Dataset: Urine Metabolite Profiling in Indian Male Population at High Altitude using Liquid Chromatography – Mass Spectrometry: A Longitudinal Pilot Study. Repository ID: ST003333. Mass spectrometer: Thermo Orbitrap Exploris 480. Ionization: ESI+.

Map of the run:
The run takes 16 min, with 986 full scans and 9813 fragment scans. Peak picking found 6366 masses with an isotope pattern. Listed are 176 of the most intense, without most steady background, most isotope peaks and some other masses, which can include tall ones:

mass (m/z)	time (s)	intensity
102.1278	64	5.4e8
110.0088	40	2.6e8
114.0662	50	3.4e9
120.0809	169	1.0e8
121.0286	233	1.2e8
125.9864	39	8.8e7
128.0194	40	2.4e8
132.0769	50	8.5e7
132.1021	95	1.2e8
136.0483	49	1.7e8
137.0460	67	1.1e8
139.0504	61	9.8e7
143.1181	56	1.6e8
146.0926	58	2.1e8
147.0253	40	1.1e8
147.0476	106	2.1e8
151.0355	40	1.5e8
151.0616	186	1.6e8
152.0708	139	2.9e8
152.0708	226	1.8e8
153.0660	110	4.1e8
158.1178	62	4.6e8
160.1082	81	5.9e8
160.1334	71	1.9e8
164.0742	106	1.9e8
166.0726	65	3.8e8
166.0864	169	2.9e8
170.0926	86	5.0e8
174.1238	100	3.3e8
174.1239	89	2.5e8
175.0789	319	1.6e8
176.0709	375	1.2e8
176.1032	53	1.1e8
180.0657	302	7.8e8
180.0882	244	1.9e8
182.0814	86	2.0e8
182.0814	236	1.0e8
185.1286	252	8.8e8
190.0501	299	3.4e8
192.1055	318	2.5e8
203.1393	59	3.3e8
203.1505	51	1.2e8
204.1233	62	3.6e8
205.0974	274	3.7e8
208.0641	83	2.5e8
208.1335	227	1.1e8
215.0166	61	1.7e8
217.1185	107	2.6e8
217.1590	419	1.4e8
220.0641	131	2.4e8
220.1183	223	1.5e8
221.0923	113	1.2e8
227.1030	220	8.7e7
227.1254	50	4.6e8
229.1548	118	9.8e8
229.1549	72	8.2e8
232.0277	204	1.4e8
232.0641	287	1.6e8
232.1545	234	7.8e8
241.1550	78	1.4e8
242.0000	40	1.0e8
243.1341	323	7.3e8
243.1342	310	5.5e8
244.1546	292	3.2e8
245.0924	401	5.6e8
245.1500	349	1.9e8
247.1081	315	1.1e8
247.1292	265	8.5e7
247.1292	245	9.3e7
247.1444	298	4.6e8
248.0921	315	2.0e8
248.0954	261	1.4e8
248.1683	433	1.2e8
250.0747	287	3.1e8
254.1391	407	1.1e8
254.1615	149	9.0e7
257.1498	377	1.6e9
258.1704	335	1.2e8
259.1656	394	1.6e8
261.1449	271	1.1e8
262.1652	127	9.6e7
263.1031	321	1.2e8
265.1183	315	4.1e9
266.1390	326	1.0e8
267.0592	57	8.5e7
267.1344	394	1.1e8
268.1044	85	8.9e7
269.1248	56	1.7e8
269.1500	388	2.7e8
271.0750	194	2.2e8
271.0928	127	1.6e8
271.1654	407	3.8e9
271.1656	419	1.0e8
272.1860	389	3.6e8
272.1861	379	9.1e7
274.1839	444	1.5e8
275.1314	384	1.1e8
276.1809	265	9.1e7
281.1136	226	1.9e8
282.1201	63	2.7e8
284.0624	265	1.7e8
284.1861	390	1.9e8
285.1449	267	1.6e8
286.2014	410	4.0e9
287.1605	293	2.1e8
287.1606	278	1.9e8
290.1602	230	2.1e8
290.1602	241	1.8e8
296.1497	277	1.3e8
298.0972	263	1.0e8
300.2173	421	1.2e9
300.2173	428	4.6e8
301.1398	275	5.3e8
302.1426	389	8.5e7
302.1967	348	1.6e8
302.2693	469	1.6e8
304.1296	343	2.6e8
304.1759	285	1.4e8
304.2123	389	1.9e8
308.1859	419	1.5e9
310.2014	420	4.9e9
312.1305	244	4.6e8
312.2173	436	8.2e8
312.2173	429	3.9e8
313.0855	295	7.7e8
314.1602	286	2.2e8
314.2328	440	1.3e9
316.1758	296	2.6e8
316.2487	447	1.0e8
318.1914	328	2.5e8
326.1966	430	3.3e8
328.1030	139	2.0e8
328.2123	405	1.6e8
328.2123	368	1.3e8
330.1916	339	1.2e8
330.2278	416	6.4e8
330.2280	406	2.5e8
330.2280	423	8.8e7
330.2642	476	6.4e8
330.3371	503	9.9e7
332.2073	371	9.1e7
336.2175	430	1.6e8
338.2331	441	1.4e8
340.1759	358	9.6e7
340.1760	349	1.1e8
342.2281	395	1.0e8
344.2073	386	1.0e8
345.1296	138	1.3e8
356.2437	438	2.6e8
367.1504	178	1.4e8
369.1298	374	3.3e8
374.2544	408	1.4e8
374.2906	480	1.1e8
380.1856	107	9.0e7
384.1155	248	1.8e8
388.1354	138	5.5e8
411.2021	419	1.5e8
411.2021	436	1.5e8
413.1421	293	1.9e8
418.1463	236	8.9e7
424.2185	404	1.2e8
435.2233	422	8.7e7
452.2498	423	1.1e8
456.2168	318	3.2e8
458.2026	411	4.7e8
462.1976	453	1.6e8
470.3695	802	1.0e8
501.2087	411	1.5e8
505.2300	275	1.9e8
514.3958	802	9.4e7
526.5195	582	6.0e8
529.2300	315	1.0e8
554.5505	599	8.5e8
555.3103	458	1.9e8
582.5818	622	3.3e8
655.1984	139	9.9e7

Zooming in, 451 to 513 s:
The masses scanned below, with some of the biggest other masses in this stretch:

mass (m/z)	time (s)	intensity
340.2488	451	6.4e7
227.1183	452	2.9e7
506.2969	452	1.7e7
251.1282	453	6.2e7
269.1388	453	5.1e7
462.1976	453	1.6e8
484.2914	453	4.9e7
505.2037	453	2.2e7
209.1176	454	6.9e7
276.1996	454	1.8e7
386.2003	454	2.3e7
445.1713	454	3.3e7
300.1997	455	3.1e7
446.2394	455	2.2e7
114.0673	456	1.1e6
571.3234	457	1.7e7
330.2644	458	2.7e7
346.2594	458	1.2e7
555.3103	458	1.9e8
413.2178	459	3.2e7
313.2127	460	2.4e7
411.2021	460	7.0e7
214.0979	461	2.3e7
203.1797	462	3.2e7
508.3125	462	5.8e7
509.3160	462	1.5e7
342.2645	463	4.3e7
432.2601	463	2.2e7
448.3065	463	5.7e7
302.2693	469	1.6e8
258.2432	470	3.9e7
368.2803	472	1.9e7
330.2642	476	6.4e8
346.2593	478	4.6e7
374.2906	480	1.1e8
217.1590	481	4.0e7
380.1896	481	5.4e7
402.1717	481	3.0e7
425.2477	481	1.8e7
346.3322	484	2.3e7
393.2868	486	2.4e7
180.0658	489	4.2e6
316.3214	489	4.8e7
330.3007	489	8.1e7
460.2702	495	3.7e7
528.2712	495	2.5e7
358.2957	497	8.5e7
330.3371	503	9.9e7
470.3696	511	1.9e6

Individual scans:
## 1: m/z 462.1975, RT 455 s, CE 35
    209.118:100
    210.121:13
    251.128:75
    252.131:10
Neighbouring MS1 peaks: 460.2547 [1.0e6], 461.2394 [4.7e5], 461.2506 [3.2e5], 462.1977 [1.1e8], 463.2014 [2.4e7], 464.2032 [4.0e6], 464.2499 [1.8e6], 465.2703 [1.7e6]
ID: Ion C20H32NO11+, likely [M+NH4]+ of C20H28O11; structure open.
Annotated peaks: 209.118: C12H17O3+; 251.128: C14H19O4+

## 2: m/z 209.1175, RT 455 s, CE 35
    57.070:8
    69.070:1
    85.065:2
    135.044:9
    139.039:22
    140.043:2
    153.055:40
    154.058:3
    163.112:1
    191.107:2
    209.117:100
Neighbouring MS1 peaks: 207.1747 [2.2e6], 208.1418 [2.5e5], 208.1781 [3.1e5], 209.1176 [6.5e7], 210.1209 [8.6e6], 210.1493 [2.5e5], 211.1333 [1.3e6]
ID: Comes out with scan 1, which has this ion among its fragments, so it may be a piece broken off in the ion source. Without that clue: Composition C12H17O3+; not identified further.
Annotated peaks: 57.070: C4H9+; 85.065: C5H9O+; 135.044: C8H7O2+ (C4H10O lost); 139.039: C7H7O3+ (C5H10 lost); 153.055: C8H9O3+ (C4H8 lost); 209.117: precursor

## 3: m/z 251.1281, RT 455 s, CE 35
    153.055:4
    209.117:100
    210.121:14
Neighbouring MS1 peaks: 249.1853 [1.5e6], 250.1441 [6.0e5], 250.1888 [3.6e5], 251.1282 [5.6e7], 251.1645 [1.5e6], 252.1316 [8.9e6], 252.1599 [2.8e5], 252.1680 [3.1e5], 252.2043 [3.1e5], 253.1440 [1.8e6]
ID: Comes out with scan 1, which has this ion among its fragments, so it may be a piece broken off in the ion source. From this scan alone: Composition C14H19O4+; not identified further.
Ranked candidates: CCCCCc1oc(CCC(=O)O)c(C(=O)O)c1C as [M+H-H2O]+ (12%); (7-methoxy-2,2-dimethyl-3,4-dihydrochromen-6-yl) acetate, COc1cc2c(cc1OC(C)=O)CCC(C)(C)O2 as [M+H]+ (10%); something else (78%)
Annotated peaks: 153.055: C8H9O3+ (C6H10O lost); 209.117: C12H17O3+ (C2H2O lost)

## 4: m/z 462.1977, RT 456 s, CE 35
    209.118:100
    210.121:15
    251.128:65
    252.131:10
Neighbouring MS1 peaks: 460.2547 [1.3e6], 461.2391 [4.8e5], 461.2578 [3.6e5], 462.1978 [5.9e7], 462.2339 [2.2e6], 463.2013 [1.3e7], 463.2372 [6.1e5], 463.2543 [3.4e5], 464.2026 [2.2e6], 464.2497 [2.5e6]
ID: Ion C20H32NO11+, likely [M+NH4]+ of C20H28O11; structure open.
Annotated peaks: 209.118: C12H17O3+; 251.128: C14H19O4+

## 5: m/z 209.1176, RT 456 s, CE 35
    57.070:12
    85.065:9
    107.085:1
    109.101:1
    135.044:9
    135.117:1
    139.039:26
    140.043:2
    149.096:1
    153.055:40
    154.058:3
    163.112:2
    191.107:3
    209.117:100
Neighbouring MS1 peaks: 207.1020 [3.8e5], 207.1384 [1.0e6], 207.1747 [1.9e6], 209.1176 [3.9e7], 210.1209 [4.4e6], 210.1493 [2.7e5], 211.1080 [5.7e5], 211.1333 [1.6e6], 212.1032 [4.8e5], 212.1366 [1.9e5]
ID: Elutes with scan 1, which has this ion among its fragments, so it may be a piece broken off in the ion source. From this scan alone: Composition C12H17O3+; not identified further.
Annotated peaks: 57.070: C4H9+; 85.065: C5H9O+; 135.044: C8H7O2+ (C4H10O lost); 139.039: C7H7O3+ (C5H10 lost); 153.055: C8H9O3+ (C4H8 lost); 163.112: C11H15O+ (CH2O2 lost); 191.107: C12H15O2+ (H2O lost); 209.117: precursor

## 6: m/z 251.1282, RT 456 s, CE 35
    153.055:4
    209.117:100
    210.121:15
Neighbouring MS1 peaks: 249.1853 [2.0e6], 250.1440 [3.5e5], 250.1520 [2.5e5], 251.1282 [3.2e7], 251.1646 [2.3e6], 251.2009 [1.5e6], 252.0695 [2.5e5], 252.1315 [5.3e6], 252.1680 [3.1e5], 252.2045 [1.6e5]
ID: Appears at about the same time as scan 1, whose fragments include this mass, so it may be a piece formed before the scan. Without that clue: Composition C14H19O4+; not identified further.
Ranked candidates: CCCCCc1oc(CCC(=O)O)c(C(=O)O)c1C as [M+H-H2O]+ (12%); (7-methoxy-2,2-dimethyl-3,4-dihydrochromen-6-yl) acetate, COc1cc2c(cc1OC(C)=O)CCC(C)(C)O2 as [M+H]+ (10%); something else (78%)
Annotated peaks: 153.055: C8H9O3+ (C6H10O lost); 209.117: C12H17O3+ (C2H2O lost)

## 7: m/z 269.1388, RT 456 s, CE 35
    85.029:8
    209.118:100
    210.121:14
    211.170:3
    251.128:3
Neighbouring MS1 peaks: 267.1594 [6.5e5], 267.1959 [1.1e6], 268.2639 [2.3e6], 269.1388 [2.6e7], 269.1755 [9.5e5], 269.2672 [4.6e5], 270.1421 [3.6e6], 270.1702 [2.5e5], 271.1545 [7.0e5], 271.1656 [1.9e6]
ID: Composition C14H21O5+; not identified further.
Annotated peaks: 85.029: C4H5O2+; 209.118: C12H17O3+ (C2H4O2 lost)

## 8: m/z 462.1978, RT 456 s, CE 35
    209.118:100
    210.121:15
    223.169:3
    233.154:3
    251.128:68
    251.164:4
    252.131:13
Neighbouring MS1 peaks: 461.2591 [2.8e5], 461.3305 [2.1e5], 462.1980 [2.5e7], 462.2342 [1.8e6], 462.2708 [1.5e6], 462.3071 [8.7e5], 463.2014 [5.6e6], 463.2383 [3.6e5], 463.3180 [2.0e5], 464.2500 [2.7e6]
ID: Ion C20H32NO11+, likely [M+NH4]+ of C20H28O11; structure open.
Annotated peaks: 209.118: C12H17O3+; 251.128: C14H19O4+

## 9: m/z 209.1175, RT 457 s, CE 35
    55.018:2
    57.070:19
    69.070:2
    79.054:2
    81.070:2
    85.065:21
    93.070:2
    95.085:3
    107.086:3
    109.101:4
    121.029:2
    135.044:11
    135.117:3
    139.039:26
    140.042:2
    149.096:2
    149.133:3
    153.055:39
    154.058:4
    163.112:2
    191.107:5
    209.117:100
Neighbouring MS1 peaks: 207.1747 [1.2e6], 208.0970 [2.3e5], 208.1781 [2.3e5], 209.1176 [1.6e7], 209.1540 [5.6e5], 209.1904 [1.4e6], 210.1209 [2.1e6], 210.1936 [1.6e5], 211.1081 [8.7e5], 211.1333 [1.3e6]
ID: Elutes with scan 1, whose fragments include this mass, so it may be a piece formed before the scan. From this scan alone: Composition C12H17O3+; not identified further.
Annotated peaks: 55.018: C3H3O+; 57.070: C4H9+; 69.070: C5H9+; 79.054: C6H7+; 81.070: C6H9+; 85.065: C5H9O+; 93.070: C7H9+; 95.085: C7H11+; 107.086: C8H11+; 109.101: C8H13+; 121.029: C7H5O2+ (C5H12O lost); 135.044: C8H7O2+ (C4H10O lost); 135.117: C10H15+ (C2H2O3 lost); 139.039: C7H7O3+ (C5H10 lost); 149.096: C10H13O+ (C2H4O2 lost); 153.055: C8H9O3+ (C4H8 lost); 163.112: C11H15O+ (CH2O2 lost); 191.107: C12H15O2+ (H2O lost); 209.117: precursor

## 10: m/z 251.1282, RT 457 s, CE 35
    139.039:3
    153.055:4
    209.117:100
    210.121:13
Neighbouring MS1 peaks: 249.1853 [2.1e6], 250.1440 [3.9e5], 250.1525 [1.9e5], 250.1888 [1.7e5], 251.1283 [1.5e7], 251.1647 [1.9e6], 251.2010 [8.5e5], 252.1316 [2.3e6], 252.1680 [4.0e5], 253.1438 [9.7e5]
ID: Comes out with scan 1, whose fragments include this mass, so it may be a piece formed before the scan. Going by this scan only: Composition C14H19O4+; not identified further.
Ranked candidates: CCCCCc1oc(CCC(=O)O)c(C(=O)O)c1C as [M+H-H2O]+ (12%); (7-methoxy-2,2-dimethyl-3,4-dihydrochromen-6-yl) acetate, COc1cc2c(cc1OC(C)=O)CCC(C)(C)O2 as [M+H]+ (10%); something else (78%)
Annotated peaks: 153.055: C8H9O3+ (C6H10O lost); 209.117: C12H17O3+ (C2H2O lost)

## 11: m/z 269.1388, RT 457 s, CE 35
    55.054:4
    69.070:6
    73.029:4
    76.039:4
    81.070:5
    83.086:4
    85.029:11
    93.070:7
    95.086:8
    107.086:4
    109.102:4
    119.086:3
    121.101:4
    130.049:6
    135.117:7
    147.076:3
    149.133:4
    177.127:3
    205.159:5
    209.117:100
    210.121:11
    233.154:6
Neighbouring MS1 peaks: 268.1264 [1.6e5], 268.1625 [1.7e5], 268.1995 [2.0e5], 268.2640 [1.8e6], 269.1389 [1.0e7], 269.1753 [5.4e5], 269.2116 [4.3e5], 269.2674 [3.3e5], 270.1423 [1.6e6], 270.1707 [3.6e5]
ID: Composition C14H21O5+; not identified further.
Annotated peaks: 69.070: C5H9+; 73.029: C3H5O2+; 81.070: C6H9+; 83.086: C6H11+; 85.029: C4H5O2+; 93.070: C7H9+; 95.086: C7H11+; 107.086: C8H11+; 121.101: C9H13+; 135.117: C10H15+; 209.117: C12H17O3+ (C2H4O2 lost)

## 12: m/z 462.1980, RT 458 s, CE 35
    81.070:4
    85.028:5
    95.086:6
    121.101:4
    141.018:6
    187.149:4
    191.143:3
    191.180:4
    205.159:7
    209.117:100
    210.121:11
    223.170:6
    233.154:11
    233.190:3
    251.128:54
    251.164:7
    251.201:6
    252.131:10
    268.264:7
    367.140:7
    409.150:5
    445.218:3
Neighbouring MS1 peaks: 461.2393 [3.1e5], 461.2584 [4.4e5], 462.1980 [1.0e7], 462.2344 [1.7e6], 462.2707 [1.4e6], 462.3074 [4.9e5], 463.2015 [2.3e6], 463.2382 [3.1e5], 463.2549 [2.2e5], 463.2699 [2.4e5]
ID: Ion C20H32NO11+, likely [M+NH4]+ of C20H28O11; structure open.
Annotated peaks: 85.028: C4H5O2+; 95.086: C7H11+; 141.018: C6H5O4+; 187.149: C14H19+; 205.159: C14H21O+; 209.117: C12H17O3+; 223.170: C14H23O2+; 233.154: C15H21O2+; 251.128: C14H19O4+; 251.164: C15H23O3+; 251.201: C16H27O2+; 367.140: C18H23O8+; 409.150: C20H25O9+ (2 H2O + NH3 lost)

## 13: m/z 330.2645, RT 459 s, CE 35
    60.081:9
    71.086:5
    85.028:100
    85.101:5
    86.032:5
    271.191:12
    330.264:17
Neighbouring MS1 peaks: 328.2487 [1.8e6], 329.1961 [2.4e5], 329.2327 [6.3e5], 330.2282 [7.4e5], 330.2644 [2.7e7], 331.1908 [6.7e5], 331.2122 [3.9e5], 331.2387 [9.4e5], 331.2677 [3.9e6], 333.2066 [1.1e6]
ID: [M+H]+ of CAR 11:0, C18H35NO4 (rule-based lipid annotation).
Annotated peaks: 60.081: C3H10N+; 71.086: C5H11+; 85.028: C4H5O2+; 85.101: C6H13+; 271.191: C15H27O4+ (C3H9N lost); 330.264: precursor

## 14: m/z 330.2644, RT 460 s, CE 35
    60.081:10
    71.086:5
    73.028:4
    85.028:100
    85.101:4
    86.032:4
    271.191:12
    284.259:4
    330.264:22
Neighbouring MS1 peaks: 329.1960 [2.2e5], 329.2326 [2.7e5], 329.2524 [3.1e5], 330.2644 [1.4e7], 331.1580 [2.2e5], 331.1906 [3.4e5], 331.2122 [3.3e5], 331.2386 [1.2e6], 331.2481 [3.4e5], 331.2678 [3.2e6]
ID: CAR 11:0, C18H35NO4, [M+H]+; acylcarnitine by its class-specific fragments. Branching and the place of the chain on the backbone are not determined.
Annotated peaks: 60.081: C3H10N+; 71.086: C5H11+; 85.028: C4H5O2+; 85.101: C6H13+; 271.191: C15H27O4+ (C3H9N lost); 284.259: C17H34NO2+ (CH2O2 lost); 330.264: precursor

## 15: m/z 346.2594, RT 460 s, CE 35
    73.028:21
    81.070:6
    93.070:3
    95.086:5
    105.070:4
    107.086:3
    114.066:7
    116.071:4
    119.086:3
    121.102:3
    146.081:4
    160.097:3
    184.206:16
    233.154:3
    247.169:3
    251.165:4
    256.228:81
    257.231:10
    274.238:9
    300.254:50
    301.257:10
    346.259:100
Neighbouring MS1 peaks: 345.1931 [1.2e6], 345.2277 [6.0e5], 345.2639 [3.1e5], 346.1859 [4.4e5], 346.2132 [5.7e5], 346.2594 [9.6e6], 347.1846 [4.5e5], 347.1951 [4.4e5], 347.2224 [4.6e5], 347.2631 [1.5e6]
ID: Ion formula probably C18H36NO5+.
Annotated peaks: 73.028: C3H5O2+; 81.070: C6H9+; 95.086: C7H11+; 105.070: C8H9+; 107.086: C8H11+; 116.071: C5H10NO2+; 119.086: C9H11+; 146.081: C6H12NO3+; 184.206: C12H26N+; 233.154: C15H21O2+; 247.169: C16H23O2+; 251.165: C15H23O3+; 256.228: C15H30NO2+ (C3H6O3 lost); 274.238: C15H32NO3+ (C3H4O2 lost); 300.254: C17H34NO3+ (CH2O2 lost); 346.259: precursor

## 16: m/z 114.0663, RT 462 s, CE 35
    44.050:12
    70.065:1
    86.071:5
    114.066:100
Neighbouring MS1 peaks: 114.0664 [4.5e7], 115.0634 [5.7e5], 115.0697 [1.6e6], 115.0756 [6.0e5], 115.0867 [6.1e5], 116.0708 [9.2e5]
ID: Ion C4H8N3O+, likely [M+H]+ of C4H7N3O; structure open.
Ranked candidates for C4H7N3O [M+H]+: Creatinine, CN1CC(=O)NC1=N (36%); something else (64%)
Annotated peaks: 44.050: C2H6N+ (C2H2N2O lost); 86.071: C3H8N3+ (CO lost); 114.066: precursor

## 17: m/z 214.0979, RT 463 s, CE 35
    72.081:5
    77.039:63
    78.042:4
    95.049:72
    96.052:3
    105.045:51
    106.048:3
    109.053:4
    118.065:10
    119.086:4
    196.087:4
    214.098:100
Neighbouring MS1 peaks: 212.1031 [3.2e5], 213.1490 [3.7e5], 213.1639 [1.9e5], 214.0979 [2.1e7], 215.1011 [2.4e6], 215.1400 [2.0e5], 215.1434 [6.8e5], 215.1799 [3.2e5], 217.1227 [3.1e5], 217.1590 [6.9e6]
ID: Ion C12H12N3O+, likely [M+H]+ of C12H11N3O; structure open.
Ranked candidates for C12H11N3O [M+H]+: ONc1ccc(N=Nc2ccccc2)cc1 (in silico) (14%); 6-methyl-2-phenyldiazenylpyridin-3-ol, Cc1ccc(O)c(N=Nc2ccccc2)n1 (5%); [O-][NH+](N=Nc1ccccc1)c1ccccc1 (in silico) (3%); something else (78%)
Annotated peaks: 77.039: C6H5+; 95.049: C6H7O+; 105.045: C6H5N2+; 118.065: C8H8N+ (C4H4N2O lost); 119.086: C9H11+ (C3HN3O lost); 196.087: C12H10N3+ (H2O lost); 214.098: precursor

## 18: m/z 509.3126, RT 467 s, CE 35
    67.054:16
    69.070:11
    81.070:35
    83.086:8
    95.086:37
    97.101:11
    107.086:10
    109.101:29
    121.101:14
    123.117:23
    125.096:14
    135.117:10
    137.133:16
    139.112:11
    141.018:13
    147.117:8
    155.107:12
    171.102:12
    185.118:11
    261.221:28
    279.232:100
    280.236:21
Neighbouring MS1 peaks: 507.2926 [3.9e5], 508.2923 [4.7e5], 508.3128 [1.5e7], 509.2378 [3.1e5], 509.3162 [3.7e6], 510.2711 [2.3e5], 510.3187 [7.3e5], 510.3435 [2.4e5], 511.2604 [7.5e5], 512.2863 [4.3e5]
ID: Small ions: 171.102 C9H15O3+, 155.107 C9H15O2+, 147.117 C11H15+, 141.018 C6H5O4+, 139.112 C9H15O+, 137.133 C10H17+, 135.117 C10H15+, 125.096 C8H13O+, 123.117 C9H15+, 121.101 C9H13+, 109.101 C8H13+, 107.086 C8H11+, 97.101 C7H13+, 95.086 C7H11+, 83.086 C6H11+, 81.070 C6H9+, 69.070 C5H9+, 67.054 C5H7+. Tentative formulas, best first: C28H45O8+ 0.41; C29H41N4O4+ 0.09. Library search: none.

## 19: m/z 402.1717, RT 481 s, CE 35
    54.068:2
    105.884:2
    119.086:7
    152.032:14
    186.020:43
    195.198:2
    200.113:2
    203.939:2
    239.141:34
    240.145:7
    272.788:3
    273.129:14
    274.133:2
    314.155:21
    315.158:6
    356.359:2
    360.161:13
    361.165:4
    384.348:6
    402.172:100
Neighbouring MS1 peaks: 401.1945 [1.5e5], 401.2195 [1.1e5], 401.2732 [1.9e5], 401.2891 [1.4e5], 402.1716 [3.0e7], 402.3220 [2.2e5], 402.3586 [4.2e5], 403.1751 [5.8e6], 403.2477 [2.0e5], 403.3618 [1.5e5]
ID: Ion C20H29NNaO4S+, likely [M+Na]+ of C20H29NO4S; structure open. Class: Carboxylic acids and derivatives.
Annotated peaks: 119.086: C9H11+; 152.032: C5H7NNaO3+; 239.141: C15H20NaO+; 273.129: C15H22NaOS+; 314.155: C17H25NNaOS+ (C3H4O3 lost); 360.161: C18H27NNaO3S+ (C2H2O lost); 402.172: precursor

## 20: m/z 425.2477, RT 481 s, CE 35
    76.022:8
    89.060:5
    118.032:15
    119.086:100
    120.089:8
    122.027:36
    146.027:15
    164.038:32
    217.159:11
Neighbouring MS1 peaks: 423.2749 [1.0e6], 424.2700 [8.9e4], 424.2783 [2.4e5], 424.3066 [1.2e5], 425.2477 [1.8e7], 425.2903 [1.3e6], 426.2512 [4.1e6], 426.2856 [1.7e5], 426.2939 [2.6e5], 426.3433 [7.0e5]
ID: Formula C22H36N2O4S ([M+H]+), rings plus double bonds: 6. No structure assigned.
Annotated peaks: 76.022: C2H6NS+; 118.032: C4H8NOS+; 119.086: C9H11+; 122.027: C3H8NO2S+; 146.027: C5H8NO2S+; 164.038: C5H10NO3S+; 217.159: C15H21O+

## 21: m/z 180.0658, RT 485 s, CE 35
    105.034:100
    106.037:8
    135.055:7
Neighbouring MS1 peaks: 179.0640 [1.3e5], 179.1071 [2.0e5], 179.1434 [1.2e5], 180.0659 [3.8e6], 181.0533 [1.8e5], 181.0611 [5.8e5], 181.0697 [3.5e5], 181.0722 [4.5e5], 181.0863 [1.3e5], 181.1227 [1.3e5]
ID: Composition C9H10NO3+; not identified further. Class: Benzene and substituted derivatives.
Annotated peaks: 105.034: C7H5O+ (C2H5NO2 lost)

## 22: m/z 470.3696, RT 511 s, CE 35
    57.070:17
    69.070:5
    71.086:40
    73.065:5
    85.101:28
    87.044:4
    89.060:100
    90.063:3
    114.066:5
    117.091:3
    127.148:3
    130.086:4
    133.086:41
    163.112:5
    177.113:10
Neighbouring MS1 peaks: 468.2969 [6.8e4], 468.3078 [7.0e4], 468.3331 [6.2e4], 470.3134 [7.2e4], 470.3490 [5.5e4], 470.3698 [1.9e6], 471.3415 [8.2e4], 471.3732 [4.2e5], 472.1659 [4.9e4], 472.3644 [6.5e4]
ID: Tentatively CCCCCCCCCOCCOCCOCCOCCOCCOCCOCCO or a related isomer (C23H48O8, [M+NH4]+). Class: Organooxygen compounds.
Ranked candidates for C23H48O8 [M+NH4]+: CCCCCCCCCOCCOCCOCCOCCOCCOCCOCCO (41%); CCC(C)CCCCCOCCOCCOCCOCCOCCOCCOCCO (in silico) (3%); CC(C)CCCCCCOCCOCCOCCOCCOCCOCCOCCO (in silico) (3%); something else (53%)
Annotated peaks: 57.070: C4H9+; 69.070: C5H9+; 71.086: C5H11+; 73.065: C4H9O+; 85.101: C6H13+; 87.044: C4H7O2+; 89.060: C4H9O2+; 133.086: C6H13O3+; 163.112: C11H15O+; 177.113: C8H17O4+

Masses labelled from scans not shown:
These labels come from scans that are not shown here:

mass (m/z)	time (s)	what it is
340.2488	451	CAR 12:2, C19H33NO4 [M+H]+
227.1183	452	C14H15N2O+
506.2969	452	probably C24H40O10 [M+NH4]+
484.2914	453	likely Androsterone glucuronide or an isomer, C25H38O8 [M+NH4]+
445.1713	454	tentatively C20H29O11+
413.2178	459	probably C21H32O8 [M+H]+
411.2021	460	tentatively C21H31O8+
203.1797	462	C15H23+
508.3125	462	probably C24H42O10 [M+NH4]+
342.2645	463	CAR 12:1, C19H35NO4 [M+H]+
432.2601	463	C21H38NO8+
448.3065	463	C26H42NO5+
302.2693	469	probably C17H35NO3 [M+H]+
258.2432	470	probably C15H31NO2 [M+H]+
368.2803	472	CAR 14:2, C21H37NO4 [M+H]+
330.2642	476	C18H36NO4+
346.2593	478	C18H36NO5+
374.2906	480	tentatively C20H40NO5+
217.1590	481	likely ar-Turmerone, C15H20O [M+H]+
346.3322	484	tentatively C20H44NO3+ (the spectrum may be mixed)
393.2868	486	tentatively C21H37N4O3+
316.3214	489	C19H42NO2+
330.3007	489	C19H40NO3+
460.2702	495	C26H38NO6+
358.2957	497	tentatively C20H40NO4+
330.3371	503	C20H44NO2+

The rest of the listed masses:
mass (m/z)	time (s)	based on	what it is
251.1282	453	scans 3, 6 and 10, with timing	C14H19O4+, probably an in-source fragment of the molecule that gives 462.1976 (C20H28O11)
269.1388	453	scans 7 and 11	C14H21O5+
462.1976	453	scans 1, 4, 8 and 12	probably C20H28O11 [M+NH4]+
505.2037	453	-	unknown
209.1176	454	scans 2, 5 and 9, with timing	C12H17O3+, probably an in-source fragment of the molecule that gives 462.1976 (C20H28O11)
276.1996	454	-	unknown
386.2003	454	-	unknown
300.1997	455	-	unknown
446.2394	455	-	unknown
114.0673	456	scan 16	probably C4H7N3O [M+H]+
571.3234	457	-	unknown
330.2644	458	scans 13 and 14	CAR 11:0, C18H35NO4 [M+H]+
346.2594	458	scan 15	tentatively C18H36NO5+
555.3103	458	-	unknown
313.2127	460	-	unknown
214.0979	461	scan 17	probably C12H11N3O [M+H]+
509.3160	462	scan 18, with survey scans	probably an isotope peak of 508.3125
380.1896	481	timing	probably [M+H]+ of the molecule that gives 402.1717 (C20H29NO4S)
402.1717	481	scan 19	probably C20H29NO4S [M+Na]+
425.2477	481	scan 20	probably C22H36N2O4S [M+H]+
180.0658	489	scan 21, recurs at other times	C9H10NO3+ (perhaps background, or a peak's tail)
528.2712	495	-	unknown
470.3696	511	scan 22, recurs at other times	tentatively CCCCCCCCCOCCOCCOCCOCCOCCOCCOCCO or an isomer, C23H48O8 [M+NH4]+, usually a lab contaminant (perhaps background, or a peak's tail)

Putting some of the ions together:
- At 453 s, 3 masses probably come from one molecule, C20H28O11: 462.1976 [M+NH4]+, 209.1176 fragment and 251.1282 fragment.
- At 481 s, 2 masses probably come from one molecule, C20H29NO4S: 402.1717 [M+Na]+ and 380.1896 [M+H]+.